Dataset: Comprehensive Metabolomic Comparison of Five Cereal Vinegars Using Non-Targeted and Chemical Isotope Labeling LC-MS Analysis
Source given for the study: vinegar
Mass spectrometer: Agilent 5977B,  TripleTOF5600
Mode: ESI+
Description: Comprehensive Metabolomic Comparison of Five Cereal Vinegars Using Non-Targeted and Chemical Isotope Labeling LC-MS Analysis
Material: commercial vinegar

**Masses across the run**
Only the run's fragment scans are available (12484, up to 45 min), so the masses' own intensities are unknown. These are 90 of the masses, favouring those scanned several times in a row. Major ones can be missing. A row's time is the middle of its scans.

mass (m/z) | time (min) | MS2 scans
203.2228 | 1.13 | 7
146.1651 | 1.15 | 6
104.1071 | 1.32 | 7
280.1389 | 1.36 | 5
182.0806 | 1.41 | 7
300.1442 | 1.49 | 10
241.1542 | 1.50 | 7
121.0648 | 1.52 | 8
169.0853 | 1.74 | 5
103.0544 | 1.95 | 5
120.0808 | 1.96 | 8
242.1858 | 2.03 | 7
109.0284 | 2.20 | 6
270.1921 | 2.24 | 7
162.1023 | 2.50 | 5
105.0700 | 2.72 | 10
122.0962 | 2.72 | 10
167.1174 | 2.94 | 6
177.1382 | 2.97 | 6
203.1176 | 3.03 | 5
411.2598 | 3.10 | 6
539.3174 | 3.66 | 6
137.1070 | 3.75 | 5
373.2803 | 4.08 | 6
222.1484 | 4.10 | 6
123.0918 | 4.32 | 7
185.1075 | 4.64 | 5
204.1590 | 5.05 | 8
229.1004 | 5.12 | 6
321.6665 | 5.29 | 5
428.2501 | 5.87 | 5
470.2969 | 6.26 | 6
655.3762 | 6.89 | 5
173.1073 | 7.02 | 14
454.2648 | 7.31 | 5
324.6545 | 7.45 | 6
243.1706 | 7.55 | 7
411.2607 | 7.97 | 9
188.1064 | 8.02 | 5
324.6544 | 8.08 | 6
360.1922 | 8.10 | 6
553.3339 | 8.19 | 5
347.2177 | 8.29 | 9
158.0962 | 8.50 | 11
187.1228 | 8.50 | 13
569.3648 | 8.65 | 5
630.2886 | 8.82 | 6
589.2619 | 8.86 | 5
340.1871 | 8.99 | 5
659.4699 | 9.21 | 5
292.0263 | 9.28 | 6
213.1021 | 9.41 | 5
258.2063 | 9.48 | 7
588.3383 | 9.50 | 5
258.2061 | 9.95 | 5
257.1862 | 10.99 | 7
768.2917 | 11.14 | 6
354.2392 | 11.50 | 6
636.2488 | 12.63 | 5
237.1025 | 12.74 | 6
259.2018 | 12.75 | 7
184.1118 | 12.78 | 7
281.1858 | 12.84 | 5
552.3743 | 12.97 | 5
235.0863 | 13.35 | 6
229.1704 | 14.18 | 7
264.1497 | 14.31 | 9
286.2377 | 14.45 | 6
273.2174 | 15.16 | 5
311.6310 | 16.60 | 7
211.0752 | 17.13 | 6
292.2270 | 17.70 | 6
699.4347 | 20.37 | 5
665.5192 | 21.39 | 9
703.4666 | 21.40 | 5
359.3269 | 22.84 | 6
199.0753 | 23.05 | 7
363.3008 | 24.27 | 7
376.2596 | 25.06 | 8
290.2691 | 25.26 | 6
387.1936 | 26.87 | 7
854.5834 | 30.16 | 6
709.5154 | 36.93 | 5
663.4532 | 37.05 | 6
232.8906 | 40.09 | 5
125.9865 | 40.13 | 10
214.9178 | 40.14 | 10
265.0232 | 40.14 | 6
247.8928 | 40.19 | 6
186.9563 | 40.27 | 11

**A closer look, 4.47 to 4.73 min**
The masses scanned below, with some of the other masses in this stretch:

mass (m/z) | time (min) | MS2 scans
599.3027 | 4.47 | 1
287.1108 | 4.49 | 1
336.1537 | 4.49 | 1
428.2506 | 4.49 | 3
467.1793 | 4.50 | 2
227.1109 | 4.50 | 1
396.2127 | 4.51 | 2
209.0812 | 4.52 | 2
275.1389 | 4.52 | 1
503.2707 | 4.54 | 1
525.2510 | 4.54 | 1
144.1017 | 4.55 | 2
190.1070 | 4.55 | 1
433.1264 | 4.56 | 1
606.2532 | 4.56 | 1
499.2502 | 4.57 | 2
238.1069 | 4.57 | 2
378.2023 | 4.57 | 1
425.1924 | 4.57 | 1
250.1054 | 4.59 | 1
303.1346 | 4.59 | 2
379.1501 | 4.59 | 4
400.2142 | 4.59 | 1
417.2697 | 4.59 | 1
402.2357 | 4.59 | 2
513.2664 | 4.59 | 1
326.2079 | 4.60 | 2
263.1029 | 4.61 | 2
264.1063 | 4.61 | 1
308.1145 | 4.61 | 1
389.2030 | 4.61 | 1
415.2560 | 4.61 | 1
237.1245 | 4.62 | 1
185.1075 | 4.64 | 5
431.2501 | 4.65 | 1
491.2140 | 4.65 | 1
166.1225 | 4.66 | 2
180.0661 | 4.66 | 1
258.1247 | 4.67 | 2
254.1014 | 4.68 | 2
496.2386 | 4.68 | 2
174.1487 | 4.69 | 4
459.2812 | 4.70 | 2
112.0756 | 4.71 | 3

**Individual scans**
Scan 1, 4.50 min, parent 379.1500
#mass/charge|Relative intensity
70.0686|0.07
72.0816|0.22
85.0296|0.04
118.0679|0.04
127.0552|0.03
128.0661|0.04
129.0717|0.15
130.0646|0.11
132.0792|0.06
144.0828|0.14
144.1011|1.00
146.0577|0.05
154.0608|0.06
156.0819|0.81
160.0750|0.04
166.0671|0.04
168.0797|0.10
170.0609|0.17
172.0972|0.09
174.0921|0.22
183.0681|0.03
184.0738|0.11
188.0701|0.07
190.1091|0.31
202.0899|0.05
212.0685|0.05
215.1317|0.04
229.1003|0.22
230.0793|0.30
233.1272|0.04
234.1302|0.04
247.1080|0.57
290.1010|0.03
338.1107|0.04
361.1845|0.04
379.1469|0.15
Likely formula C18H22N2O7 ([M+H]+, ion C18H23N2O7+). A better scan would help confirm this. Estimated probability 0.87.
Peak formulas, by exact mass:
m/z 72.0816 C4H10N+
m/z 130.0646 C9H8N+
m/z 144.1011 C7H14NO2+
m/z 156.0819 C11H10N+
m/z 160.0750 C10H10NO+
m/z 168.0797 C12H10N+
m/z 170.0609 C11H8NO+
m/z 172.0972 C8H14NO3+
m/z 174.0921 C11H12NO+
m/z 188.0701 C11H10NO2+
m/z 190.1091 C11H14N2O+•
m/z 230.0793 C10H14O6+•
m/z 247.1080 C13H15N2O3+
m/z 379.1469 C18H23N2O7+ precursor

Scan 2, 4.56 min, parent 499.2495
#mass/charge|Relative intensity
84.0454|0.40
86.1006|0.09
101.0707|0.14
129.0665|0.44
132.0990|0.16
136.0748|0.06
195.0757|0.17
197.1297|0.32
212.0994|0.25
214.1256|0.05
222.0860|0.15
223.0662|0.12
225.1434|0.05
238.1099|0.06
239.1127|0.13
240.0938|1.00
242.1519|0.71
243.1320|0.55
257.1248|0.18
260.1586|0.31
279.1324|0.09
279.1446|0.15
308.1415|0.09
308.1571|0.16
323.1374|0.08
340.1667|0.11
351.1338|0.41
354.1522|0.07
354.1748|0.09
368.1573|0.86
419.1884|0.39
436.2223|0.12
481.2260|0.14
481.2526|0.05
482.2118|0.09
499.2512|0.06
Likely formula C21H34N6O8 ([M+H]+, ion C21H35N6O8+). Estimated probability 0.96. Likely class: Polypeptides.
Peak formulas, by exact mass:
m/z 84.0454 C4H6NO+
m/z 101.0707 C4H9N2O+
m/z 129.0665 C5H9N2O2+
m/z 136.0748 C8H10NO+
m/z 195.0757 C9H11N2O3+
m/z 197.1297 C10H17N2O2+
m/z 223.0662 C5H11N4O6+
m/z 238.1099 C13H12N5+
m/z 240.0938 C5H14N5O6+
m/z 243.1320 C9H17N5O3+•
m/z 308.1571 C10H22N5O6+
m/z 340.1667 C19H22N3O3+
m/z 354.1522 C17H24NO7+
m/z 368.1573 C15H22N5O6+
m/z 419.1884 C15H27N6O8+ (C6H8 lost)
m/z 436.2223 C20H30N5O6+ (CH5NO2 lost)
m/z 499.2512 C21H35N6O8+ precursor

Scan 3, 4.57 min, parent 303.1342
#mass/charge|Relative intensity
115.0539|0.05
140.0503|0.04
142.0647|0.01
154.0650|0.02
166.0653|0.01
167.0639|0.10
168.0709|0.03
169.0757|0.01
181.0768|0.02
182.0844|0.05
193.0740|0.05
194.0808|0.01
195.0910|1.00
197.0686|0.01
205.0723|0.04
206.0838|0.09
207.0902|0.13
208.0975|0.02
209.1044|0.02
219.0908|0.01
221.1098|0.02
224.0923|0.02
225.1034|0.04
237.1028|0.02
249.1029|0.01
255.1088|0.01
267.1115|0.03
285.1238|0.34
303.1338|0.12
Likely formula C16H18N2O4 ([M+H]+, ion C16H19N2O4+). Estimated probability 0.96. Likely class: Harmala alkaloids.
Structure candidates for C16H18N2O4 [M+H]+, most likely first:
Aspergillspin B, OCC(O)C(O)CC(O)c1nccc2c1[nH]c1ccccc12 58%
something else 42%
Peak formulas, by exact mass:
m/z 115.0539 C9H7+
m/z 140.0503 C10H6N+
m/z 195.0910 C13H11N2+
m/z 207.0902 C14H11N2+
m/z 225.1034 C14H13N2O+ (C2H6O3 lost)
m/z 285.1238 C16H17N2O3+ (H2O lost)
m/z 303.1338 C16H19N2O4+ precursor

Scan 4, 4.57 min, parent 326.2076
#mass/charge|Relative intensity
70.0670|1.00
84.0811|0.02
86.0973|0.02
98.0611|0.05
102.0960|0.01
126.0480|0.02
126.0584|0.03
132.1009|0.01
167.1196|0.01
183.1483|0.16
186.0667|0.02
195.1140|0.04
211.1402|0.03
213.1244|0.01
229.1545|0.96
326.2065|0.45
Ion formula C16H28N3O4+; adduct and structure open. Estimated probability 1.00. Likely class: Polypeptides.
Peak formulas, by exact mass:
m/z 98.0611 C5H8NO+
m/z 183.1483 C10H19N2O+
m/z 195.1140 C10H15N2O2+
m/z 229.1545 C11H21N2O3+ (C5H7NO lost)
m/z 326.2065 C16H28N3O4+ precursor

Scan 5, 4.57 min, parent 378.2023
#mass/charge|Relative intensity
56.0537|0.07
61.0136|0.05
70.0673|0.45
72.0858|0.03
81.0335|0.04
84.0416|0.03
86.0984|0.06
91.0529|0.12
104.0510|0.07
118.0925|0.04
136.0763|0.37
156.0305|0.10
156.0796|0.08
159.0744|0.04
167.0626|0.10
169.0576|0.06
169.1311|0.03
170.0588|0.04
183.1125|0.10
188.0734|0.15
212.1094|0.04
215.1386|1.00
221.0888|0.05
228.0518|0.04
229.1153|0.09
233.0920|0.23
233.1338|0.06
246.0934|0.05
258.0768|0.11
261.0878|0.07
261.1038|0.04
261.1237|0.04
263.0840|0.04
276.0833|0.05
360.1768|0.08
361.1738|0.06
Likely formula C19H27N3O5 ([M+H]+, ion C19H28N3O5+). Estimated probability 0.88.
Structure candidates for C19H27N3O5 [M+H]+, most likely first:
Tyr-Pro-Val, CC(C)C(NC(=O)C1CCCN1C(=O)C(N)Cc1ccc(O)cc1)C(=O)O 38%
CCCC(NC(=O)C1CCCN1C(=O)C(N)Cc1ccc(O)cc1)C(=O)O (in silico) 3%
something else 59%
Peak formulas, by exact mass:
m/z 136.0763 C8H10NO+
m/z 156.0796 C11H10N+
m/z 170.0588 C11H8NO+
m/z 183.1125 C9H15N2O2+
m/z 215.1386 C10H19N2O3+
m/z 233.0920 C12H13N2O3+
m/z 233.1338 C18H17+
m/z 261.0878 C13H13N2O4+
m/z 361.1738 C19H25N2O5+ (NH3 lost)

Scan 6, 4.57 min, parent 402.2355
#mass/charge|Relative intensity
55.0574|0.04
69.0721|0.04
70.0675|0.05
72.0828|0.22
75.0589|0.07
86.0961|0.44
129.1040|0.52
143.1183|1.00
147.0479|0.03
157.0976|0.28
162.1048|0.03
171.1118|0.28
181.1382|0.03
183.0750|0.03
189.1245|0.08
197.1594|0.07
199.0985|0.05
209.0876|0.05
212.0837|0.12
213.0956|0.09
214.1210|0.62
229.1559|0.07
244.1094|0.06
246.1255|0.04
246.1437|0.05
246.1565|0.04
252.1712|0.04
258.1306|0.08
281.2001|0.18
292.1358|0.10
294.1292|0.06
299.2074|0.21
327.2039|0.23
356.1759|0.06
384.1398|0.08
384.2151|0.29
Likely formula C17H31N5O6 ([M+H]+, ion C17H32N5O6+). Estimated probability 0.93. Likely class: Polypeptides.
Peak formulas, by exact mass:
m/z 86.0961 C5H12N+
m/z 143.1183 C7H15N2O+
m/z 157.0976 C7H13N2O2+
m/z 189.1245 C8H17N2O3+
m/z 199.0985 C11H11N4+
m/z 209.0876 C5H13N4O5+
m/z 212.0837 C14H12O2+•
m/z 229.1559 C11H21N2O3+
m/z 246.1437 C10H20N3O4+
m/z 299.2074 C14H27N4O3+
m/z 327.2039 C15H27N4O4+ (C2H5NO2 lost)

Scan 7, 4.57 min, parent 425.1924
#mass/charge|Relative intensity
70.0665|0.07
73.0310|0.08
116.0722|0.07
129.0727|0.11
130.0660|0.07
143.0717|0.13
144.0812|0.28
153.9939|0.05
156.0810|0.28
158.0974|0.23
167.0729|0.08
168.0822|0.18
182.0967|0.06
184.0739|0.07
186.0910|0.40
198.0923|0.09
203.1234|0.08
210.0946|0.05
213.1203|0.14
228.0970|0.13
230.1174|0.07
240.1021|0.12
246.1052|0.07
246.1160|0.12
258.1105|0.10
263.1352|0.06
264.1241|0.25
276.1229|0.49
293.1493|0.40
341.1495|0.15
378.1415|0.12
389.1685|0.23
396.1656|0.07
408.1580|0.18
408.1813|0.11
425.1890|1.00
Mass differences fit C5H8O4 to 293.1493. Low-mass fragments fit 158.0974 C11H12N+, 156.0810 C11H10N+, 144.0812 C10H10N+, 130.0660 C9H8N+.

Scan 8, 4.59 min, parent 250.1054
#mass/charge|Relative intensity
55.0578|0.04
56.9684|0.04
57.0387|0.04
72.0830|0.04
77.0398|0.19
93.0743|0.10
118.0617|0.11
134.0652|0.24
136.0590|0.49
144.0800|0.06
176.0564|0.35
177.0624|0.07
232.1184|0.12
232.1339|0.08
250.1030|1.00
Ion formula C11H17NNaO4+; adduct and structure open. Another ion of the same compound would help confirm this.

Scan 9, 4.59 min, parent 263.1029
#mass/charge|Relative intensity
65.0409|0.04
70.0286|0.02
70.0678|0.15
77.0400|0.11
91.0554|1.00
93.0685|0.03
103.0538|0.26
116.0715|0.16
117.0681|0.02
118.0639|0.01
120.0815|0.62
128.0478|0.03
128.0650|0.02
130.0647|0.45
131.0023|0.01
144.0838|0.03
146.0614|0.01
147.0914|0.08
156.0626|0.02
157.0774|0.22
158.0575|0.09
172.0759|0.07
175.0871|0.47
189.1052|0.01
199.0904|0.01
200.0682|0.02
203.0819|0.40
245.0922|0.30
[M+H]+ of C13H14N2O4; a weak lead is O=C(O)CC1NC(=O)C(Cc2ccccc2)NC1=O or something close to it. Estimated probability 0.69.
Peak formulas, by exact mass:
m/z 91.0554 C7H7+
m/z 103.0538 C8H7+
m/z 116.0715 C5H10NO2+
m/z 120.0815 C8H10N+
m/z 130.0647 C9H8N+
m/z 147.0914 C9H11N2+
m/z 172.0759 C11H10NO+ (C2H5NO3 lost)
m/z 175.0871 C10H11N2O+ (C3H4O3 lost)
m/z 203.0819 C11H11N2O2+ (C2H4O2 lost)
m/z 245.0922 C13H13N2O3+ (H2O lost)

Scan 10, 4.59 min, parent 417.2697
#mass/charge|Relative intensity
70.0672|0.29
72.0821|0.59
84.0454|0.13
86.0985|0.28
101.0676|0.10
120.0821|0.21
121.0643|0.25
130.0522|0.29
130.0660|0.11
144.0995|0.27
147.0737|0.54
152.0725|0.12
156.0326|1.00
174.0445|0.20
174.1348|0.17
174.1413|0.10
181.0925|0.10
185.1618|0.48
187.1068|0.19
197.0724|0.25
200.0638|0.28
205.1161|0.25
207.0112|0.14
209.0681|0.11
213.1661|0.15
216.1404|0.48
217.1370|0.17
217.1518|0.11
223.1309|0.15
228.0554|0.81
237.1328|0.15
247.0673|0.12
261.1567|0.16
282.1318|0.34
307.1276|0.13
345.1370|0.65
Low-mass fragments fit 130.0660 C9H8N+, 84.0454 C4H6NO+.

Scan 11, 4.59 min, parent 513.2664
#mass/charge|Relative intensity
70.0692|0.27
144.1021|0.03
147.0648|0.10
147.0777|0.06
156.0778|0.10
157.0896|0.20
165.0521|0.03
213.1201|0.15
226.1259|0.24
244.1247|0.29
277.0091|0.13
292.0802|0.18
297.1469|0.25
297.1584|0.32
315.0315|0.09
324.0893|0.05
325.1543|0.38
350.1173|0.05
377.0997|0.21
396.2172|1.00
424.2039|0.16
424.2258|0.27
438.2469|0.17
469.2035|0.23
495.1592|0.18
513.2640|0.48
Ion formula probably C25H38N4NaO6+. This spectrum alone may not be enough to confirm it. Estimated probability 0.61.
Structure candidates for C25H38N4O6 [M+Na]+, most likely first:
tyrosyl-l-valyl-l-prolyl-l-leucine, CC(C)CC(NC(=O)C1CCCN1C(=O)C(NC(=O)C(N)Cc1ccc(O)cc1)C(C)C)C(=O)O 11%
something else 89%
Peak formulas, by exact mass:
m/z 157.0896 C11H11N+•
m/z 244.1247 C19H16+•
m/z 315.0315 C11H8N4NaO6+
m/z 424.2258 C24H30N3O4+
m/z 469.2035 C22H30N4NaO6+ (C3H8 lost)
m/z 513.2640 C25H38N4NaO6+ precursor

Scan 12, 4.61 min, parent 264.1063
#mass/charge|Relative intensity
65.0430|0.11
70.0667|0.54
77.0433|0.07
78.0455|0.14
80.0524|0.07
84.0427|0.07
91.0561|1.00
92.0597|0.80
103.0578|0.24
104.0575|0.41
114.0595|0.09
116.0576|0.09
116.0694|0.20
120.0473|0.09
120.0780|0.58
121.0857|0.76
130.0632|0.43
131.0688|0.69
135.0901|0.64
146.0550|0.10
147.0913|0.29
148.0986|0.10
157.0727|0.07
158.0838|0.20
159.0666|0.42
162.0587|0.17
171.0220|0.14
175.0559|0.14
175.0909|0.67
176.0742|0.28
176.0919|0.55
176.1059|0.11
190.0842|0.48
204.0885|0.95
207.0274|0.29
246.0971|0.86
Ion formula probably C13H15N2O4+. What was isolated is the M+1 isotope of that ion.

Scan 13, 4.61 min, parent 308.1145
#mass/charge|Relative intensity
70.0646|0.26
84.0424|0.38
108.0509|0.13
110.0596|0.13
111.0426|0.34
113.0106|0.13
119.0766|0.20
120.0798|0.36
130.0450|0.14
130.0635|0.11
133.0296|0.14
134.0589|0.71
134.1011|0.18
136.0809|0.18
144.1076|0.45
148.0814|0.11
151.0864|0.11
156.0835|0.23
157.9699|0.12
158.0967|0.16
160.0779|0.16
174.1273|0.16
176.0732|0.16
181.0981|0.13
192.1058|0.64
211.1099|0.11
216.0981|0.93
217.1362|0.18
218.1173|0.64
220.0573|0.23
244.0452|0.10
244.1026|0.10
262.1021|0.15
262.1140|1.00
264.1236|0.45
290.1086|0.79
Mass differences fit CO2 to 264.1236, C5H8O4 to 176.0732. Low-mass fragments fit 158.0967 C11H12N+, 70.0646 C4H8N+. Often a marker: 70.0646 (proline immonium); isomers are possible.

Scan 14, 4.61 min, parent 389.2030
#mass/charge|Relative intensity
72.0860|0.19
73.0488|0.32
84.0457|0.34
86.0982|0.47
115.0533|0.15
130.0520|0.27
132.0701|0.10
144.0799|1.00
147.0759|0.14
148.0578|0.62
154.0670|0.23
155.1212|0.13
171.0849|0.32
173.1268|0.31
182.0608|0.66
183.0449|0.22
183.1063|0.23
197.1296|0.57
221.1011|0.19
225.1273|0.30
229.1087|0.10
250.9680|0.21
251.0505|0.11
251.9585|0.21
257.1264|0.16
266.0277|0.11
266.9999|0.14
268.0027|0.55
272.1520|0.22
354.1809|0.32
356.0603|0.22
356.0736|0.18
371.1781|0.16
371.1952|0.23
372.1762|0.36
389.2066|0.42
Ion formula probably C16H29N4O7+. Another ion of the same compound would help confirm this.

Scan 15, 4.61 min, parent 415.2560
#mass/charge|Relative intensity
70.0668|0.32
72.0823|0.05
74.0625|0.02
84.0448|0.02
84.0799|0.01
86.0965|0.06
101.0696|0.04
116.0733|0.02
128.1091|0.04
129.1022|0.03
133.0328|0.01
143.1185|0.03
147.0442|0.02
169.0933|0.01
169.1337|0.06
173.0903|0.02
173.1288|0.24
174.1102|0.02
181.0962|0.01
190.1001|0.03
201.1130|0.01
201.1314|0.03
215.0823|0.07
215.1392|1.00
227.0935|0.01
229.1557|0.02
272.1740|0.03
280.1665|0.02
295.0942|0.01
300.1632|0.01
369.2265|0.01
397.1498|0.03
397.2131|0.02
Likely formula C19H34N4O6 ([M+H]+, ion C19H35N4O6+). Estimated probability 0.97.
Structure candidates for C19H34N4O6 [M+H]+, most likely first:
CCC(C)C(NC(=O)C(N)CO)C(=O)N1CCCC1C(=O)NC(C(=O)O)C(C)C (in silico) 8%
CC(C)CC(NC(=O)C(N)CO)C(=O)N1CCCC1C(=O)NC(C(=O)O)C(C)C (in silico) 4%
something else 88%
Peak formulas, by exact mass:
m/z 86.0965 C5H12N+
m/z 169.1337 C9H17N2O+
m/z 173.1288 C8H17N2O2+
m/z 215.0823 C12H11N2O2+
m/z 215.1392 C10H19N2O3+

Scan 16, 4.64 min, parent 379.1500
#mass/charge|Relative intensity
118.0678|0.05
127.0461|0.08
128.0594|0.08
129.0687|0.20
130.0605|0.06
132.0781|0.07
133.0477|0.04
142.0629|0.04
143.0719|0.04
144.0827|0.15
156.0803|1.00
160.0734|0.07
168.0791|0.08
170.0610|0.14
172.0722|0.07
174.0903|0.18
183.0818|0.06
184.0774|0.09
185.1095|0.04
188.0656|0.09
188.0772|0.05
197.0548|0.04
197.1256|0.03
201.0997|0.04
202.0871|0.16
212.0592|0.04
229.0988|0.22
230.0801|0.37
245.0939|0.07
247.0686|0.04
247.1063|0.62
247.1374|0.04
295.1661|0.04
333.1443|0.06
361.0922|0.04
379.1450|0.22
Likely formula C18H22N2O7 ([M+H]+, ion C18H23N2O7+). Estimated probability 0.95.
Peak formulas, by exact mass:
m/z 129.0687 C10H9+
m/z 156.0803 C11H10N+
m/z 170.0610 C11H8NO+
m/z 174.0903 C11H12NO+
m/z 183.0818 C13H11O+
m/z 197.0548 C8H9N2O4+
m/z 202.0871 C12H12NO2+
m/z 229.0988 C13H13N2O2+
m/z 230.0801 C13H12NO3+
m/z 245.0939 C13H13N2O3+
m/z 247.1063 C13H15N2O3+
m/z 295.1661 C15H23N2O4+ (C3O3 lost)
m/z 333.1443 C17H21N2O5+ (CH2O2 lost)

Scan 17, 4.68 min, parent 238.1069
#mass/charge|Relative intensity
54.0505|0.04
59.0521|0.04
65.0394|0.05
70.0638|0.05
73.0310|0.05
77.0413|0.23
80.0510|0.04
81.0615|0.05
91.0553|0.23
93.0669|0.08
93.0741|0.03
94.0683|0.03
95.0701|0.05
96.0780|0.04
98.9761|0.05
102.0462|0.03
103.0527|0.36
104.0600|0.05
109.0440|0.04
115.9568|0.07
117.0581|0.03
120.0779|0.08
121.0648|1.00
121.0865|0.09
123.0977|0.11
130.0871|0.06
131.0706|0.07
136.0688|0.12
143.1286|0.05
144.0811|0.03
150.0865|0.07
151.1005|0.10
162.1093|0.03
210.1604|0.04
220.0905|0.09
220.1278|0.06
Ion formula probably C12H16NO4+. Estimated probability 0.88.
Peak formulas, by exact mass:
m/z 65.0394 C5H5+
m/z 91.0553 C7H7+
m/z 121.0648 C8H9O+
m/z 130.0871 C6H12NO2+
m/z 131.0706 C6H11O3+

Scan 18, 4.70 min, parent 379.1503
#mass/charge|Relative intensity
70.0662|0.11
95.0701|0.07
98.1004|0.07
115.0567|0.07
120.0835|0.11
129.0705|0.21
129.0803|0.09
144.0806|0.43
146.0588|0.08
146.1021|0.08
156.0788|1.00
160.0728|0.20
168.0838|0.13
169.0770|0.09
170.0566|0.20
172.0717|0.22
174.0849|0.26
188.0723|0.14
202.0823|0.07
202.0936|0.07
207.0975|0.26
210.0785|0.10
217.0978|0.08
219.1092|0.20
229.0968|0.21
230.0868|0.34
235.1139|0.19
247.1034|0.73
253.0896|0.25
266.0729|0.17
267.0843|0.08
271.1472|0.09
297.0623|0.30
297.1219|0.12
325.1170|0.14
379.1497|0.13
Likely formula C18H22N2O7 ([M+H]+, ion C18H23N2O7+). A better scan would help confirm this. Estimated probability 0.91.
Peak formulas, by exact mass:
m/z 70.0662 C4H8N+
m/z 129.0705 C10H9+
m/z 144.0806 C10H10N+
m/z 169.0770 C11H9N2+
m/z 170.0566 C8H10O4+•
m/z 207.0975 C7H15N2O5+
m/z 210.0785 C13H10N2O+•
m/z 217.0978 C12H13N2O2+
m/z 229.0968 C13H13N2O2+
m/z 297.0623 C16H11NO5+•
m/z 297.1219 C17H17N2O3+
m/z 325.1170 C18H17N2O4+ (3 H2O lost)
m/z 379.1497 C18H23N2O7+ precursor

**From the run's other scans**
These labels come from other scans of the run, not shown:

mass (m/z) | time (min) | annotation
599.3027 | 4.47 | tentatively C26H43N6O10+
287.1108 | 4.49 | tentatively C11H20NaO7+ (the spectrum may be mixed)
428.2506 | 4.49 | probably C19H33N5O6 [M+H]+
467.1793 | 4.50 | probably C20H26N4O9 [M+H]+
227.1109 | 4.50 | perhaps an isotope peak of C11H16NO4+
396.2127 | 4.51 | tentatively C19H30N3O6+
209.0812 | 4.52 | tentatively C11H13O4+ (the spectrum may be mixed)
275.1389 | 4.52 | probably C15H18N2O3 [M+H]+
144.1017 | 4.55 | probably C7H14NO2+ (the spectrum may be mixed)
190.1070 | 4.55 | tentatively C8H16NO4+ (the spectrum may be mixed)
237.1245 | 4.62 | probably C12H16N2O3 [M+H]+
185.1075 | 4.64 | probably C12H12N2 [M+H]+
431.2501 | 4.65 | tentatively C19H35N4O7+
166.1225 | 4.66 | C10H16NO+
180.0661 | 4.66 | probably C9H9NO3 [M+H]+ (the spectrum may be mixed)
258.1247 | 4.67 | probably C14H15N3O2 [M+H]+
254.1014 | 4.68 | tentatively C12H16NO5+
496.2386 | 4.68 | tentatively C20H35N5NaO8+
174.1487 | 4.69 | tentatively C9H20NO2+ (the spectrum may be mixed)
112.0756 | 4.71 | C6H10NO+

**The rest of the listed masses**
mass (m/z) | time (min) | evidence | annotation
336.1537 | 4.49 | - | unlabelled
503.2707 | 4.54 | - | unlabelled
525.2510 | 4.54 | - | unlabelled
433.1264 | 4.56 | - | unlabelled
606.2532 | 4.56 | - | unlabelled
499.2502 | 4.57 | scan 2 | probably C21H34N6O8 [M+H]+
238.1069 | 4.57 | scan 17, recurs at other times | tentatively C12H16NO4+ (perhaps background, or a peak's tail)
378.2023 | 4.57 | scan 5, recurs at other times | probably C19H27N3O5 [M+H]+ (perhaps background, or a peak's tail)
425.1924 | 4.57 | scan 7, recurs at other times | unlabelled (perhaps background, or a peak's tail)
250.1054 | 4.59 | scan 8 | probably C11H17NNaO4+
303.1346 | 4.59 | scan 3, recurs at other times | probably C16H18N2O4 [M+H]+ (perhaps background, or a peak's tail)
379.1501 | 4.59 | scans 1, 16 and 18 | probably C18H22N2O7 [M+H]+
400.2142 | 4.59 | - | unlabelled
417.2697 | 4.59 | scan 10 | unlabelled
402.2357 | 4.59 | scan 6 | probably C17H31N5O6 [M+H]+
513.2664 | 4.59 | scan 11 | tentatively C25H38N4NaO6+
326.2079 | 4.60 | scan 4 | C16H28N3O4+
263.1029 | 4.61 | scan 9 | tentatively O=C(O)CC1NC(=O)C(Cc2ccccc2)NC1=O or an isomer, C13H14N2O4 [M+H]+
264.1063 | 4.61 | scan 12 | perhaps an isotope peak of C13H15N2O4+
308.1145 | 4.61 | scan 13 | unlabelled
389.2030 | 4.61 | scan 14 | tentatively C16H29N4O7+
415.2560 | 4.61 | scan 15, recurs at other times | probably C19H34N4O6 [M+H]+ (perhaps background, or a peak's tail)
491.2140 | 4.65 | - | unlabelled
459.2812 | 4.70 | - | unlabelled